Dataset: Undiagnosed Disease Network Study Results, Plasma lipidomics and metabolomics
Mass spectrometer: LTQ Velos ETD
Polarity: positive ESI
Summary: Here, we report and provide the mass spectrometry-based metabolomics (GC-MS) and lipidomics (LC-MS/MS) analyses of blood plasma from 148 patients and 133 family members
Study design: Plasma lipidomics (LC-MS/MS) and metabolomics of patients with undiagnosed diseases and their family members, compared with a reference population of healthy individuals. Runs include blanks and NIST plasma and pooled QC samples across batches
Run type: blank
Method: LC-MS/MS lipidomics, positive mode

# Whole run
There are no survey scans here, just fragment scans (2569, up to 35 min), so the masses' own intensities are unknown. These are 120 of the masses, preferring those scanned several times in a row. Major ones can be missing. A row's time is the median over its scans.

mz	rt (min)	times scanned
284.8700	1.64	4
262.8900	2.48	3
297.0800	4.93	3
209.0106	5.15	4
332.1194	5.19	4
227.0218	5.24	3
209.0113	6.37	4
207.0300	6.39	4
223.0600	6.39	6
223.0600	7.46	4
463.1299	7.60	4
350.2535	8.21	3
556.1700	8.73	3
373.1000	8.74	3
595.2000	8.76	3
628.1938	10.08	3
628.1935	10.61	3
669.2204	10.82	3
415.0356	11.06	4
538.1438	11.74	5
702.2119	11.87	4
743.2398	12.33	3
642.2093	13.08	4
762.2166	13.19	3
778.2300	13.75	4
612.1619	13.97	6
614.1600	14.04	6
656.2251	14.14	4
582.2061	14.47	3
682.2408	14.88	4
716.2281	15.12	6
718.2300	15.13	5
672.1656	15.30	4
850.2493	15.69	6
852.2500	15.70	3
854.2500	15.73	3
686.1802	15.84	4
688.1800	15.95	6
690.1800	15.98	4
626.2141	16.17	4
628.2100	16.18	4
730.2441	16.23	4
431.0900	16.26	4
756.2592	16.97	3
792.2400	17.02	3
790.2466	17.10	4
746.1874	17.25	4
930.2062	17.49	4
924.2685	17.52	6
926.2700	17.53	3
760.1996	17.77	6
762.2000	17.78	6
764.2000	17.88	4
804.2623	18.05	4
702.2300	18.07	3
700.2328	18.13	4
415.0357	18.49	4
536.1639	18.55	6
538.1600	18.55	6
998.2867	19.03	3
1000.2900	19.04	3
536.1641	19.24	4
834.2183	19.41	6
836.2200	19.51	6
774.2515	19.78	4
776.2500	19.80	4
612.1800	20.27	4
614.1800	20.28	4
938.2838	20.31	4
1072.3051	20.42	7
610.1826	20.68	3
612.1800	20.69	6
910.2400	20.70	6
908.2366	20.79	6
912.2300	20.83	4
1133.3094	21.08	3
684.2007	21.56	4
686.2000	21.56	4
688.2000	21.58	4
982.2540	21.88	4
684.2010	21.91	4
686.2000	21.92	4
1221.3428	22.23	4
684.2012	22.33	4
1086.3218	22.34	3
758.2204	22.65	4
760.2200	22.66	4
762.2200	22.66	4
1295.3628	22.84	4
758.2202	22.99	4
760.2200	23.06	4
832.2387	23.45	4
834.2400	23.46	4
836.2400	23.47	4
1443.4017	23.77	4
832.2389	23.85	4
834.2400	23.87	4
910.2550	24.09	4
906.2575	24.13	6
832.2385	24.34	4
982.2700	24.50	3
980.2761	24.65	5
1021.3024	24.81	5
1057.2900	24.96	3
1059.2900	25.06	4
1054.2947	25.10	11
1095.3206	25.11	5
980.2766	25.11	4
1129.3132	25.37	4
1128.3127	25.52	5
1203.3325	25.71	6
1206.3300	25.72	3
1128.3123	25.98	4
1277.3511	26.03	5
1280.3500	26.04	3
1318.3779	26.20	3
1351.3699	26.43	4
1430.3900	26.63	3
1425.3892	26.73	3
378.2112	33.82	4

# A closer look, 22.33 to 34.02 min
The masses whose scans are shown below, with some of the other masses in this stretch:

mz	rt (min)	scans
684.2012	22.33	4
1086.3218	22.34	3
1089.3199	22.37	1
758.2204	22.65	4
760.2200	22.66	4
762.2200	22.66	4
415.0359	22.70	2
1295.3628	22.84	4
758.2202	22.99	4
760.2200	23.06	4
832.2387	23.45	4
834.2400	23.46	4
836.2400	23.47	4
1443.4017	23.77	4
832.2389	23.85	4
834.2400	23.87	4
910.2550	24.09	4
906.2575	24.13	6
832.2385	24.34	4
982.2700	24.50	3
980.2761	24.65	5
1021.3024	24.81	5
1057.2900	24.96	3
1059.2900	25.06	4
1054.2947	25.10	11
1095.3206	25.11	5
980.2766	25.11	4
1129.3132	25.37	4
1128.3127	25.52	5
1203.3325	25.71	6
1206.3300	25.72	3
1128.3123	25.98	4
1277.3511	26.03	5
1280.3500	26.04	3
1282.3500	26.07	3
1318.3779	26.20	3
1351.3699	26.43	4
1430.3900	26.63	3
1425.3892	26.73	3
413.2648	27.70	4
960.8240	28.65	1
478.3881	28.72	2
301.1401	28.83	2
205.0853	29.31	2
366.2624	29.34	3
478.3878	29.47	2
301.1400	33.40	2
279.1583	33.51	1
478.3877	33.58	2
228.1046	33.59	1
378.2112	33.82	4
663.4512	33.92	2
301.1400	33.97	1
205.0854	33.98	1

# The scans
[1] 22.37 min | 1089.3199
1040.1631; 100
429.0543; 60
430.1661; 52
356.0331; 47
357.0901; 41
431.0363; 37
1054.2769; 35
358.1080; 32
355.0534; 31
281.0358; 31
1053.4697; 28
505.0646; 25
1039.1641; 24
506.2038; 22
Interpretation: Best ion formula, uncertain: C54H57O24+.
Peaks:
- m/z 506.2038 C40H26+•

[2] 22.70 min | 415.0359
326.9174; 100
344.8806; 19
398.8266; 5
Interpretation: Reads as inorganic or metal-containing ion. This scan alone may not settle the call.

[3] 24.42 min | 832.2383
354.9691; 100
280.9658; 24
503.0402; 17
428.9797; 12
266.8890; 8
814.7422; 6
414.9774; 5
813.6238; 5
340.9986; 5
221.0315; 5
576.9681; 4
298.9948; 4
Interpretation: Reads as siloxane background ion. This scan alone may not settle the call.

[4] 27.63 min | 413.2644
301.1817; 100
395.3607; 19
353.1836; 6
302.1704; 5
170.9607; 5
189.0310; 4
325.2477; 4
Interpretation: Best ion formula, uncertain: C24H38NaO4+. Likely class: Phenol esters.
Peaks:
- m/z 301.1817 C19H25O3+
- m/z 325.2477 C21H34NaO+ (C3H4O3 lost)

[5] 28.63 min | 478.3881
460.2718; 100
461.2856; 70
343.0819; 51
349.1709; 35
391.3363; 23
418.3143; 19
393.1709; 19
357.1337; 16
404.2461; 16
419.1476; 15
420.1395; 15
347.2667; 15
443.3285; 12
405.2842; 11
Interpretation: Best ion formula, uncertain: C29H52NO4+. Some main peaks are unassigned, so the spectrum may be mixed.

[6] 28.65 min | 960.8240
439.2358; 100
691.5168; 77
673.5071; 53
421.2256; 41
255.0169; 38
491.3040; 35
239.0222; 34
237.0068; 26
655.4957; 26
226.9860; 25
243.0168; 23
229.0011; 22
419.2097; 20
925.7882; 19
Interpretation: Neutral losses: H2O + NH3 to 925.7882.

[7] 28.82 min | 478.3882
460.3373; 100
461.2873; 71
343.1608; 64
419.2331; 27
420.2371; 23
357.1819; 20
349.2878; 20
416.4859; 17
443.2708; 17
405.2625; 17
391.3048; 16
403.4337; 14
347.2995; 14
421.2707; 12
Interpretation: Best ion formula, uncertain: C29H52NO4+. This scan alone may not settle the call. Some main peaks are unassigned, so the spectrum may be mixed.

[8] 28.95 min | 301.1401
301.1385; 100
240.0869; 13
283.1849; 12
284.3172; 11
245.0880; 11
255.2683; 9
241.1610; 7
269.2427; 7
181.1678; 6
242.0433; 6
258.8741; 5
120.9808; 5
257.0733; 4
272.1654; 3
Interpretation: Best ion formula, uncertain: C16H22NaO4+. This scan alone may not settle the call.

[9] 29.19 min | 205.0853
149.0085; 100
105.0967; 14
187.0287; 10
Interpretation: Best ion formula, uncertain: C12H13O3+. This scan alone may not settle the call. Some main peaks are unassigned, so the spectrum may be mixed.

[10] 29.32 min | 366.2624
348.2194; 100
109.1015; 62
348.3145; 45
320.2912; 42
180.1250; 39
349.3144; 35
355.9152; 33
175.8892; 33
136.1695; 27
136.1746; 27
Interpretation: Best ion formula, uncertain: C21H36NO4+. This scan alone may not settle the call.

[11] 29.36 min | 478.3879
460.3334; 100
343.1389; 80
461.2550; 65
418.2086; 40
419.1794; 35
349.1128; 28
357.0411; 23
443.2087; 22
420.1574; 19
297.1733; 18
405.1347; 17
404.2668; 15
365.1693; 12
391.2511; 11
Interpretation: Best ion formula, uncertain: C29H52NO4+. Some main peaks are unassigned, so the spectrum may be mixed.

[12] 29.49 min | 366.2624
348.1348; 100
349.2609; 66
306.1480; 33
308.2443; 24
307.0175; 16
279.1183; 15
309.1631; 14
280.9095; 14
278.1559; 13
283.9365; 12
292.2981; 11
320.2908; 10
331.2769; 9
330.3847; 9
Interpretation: Best ion formula, uncertain: C21H36NO4+. This scan alone may not settle the call. Some main peaks are unassigned, so the spectrum may be mixed.

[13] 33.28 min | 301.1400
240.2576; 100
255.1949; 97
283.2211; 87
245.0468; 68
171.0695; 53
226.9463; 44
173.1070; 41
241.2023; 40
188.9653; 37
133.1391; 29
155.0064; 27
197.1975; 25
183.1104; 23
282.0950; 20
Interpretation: Best ion formula, uncertain: C16H22NaO4+. This scan alone may not settle the call.

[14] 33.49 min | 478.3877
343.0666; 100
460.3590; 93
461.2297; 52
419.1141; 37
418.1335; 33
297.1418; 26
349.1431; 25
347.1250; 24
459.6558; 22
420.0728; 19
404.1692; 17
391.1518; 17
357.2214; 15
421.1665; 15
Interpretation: Best ion formula, uncertain: C29H52NO4+. Some main peaks are unassigned, so the spectrum may be mixed.

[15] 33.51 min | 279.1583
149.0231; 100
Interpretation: Ion C16H23O4+, likely [M+H]+ of C16H22O4; structure open. Likely class: Benzene and substituted derivatives.
Possible structures for C16H22O4 [M+H]+ (probability):
- 25% Octyl hydrogen phthalate, CCCCCCCCOC(=O)c1ccccc1C(=O)O
- 6% Diisobutyl phthalate, CC(C)COC(=O)c1ccccc1C(=O)OCC(C)C
- 6% Dibutyl phthalate, CCCCOC(=O)c1ccccc1C(=O)OCCCC
- 63% other
Peaks:
- m/z 149.0231 C8H5O3+

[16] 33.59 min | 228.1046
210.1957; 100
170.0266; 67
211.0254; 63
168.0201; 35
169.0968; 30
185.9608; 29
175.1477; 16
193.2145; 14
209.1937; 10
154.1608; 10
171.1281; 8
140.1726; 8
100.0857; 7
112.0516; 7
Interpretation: Best ion formula, uncertain: C11H18NO2S+. This scan alone may not settle the call. Some main peaks are unassigned, so the spectrum may be mixed.

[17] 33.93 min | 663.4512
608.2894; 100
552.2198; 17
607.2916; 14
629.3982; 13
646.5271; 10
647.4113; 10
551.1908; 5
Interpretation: The ion is C42H64O4P+. This scan alone may not settle the call. Some main peaks are unassigned, so the spectrum may be mixed.

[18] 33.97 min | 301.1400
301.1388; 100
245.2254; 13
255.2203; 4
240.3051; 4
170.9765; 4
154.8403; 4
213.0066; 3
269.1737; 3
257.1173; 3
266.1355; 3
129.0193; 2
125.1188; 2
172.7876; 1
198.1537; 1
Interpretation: Best ion formula, uncertain: C16H22NaO4+. This scan alone may not settle the call.

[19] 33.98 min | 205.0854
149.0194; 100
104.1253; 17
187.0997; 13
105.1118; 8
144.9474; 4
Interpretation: Best ion formula, uncertain: C12H13O3+. Some main peaks are unassigned, so the spectrum may be mixed.

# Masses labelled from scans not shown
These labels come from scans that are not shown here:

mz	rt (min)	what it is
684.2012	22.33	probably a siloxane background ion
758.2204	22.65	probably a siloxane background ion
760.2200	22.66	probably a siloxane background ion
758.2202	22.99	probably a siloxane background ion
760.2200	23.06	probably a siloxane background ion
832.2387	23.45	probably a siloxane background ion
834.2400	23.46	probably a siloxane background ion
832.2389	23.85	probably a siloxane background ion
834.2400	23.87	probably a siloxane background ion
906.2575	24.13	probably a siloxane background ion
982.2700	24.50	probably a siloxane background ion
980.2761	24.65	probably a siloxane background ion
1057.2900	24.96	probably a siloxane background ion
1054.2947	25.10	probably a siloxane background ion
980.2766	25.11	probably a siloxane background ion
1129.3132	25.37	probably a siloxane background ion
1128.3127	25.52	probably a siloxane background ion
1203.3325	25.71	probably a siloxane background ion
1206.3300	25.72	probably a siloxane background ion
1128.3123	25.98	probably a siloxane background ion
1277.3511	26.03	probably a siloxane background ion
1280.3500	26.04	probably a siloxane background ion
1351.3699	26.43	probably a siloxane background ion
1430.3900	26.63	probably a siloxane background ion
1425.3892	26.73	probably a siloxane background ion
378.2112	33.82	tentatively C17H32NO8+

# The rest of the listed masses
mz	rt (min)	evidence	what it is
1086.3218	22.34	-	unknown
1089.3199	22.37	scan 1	tentatively C54H57O24+
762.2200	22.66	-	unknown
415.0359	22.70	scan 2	probably an inorganic or metal-containing ion
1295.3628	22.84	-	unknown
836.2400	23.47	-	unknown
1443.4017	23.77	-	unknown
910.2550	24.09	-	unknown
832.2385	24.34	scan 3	probably a siloxane background ion
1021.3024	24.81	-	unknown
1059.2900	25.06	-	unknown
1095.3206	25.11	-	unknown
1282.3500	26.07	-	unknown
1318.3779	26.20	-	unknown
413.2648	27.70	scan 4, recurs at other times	tentatively C24H38NaO4+ (perhaps background, or a peak's tail)
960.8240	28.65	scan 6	unknown
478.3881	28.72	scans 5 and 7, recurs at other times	tentatively C29H52NO4+ (the spectrum may be mixed) (perhaps background, or a peak's tail)
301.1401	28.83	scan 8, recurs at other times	tentatively C16H22NaO4+ (perhaps background, or a peak's tail)
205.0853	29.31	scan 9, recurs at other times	tentatively C12H13O3+ (the spectrum may be mixed) (perhaps background, or a peak's tail)
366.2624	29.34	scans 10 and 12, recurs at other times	tentatively C21H36NO4+ (perhaps background, or a peak's tail)
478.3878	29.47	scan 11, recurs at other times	tentatively C29H52NO4+ (the spectrum may be mixed) (perhaps background, or a peak's tail)
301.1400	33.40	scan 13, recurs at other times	tentatively C16H22NaO4+ (perhaps background, or a peak's tail)
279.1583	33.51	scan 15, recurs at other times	probably C16H22O4 [M+H]+ (perhaps background, or a peak's tail)
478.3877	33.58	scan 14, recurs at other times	tentatively C29H52NO4+ (the spectrum may be mixed) (perhaps background, or a peak's tail)
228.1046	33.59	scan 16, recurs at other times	tentatively C11H18NO2S+ (the spectrum may be mixed) (perhaps background, or a peak's tail)
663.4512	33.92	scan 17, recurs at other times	probably C42H64O4P+ (the spectrum may be mixed) (perhaps background, or a peak's tail)
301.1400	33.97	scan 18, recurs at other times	tentatively C16H22NaO4+ (perhaps background, or a peak's tail)
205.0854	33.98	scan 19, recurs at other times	tentatively C12H13O3+ (the spectrum may be mixed) (perhaps background, or a peak's tail)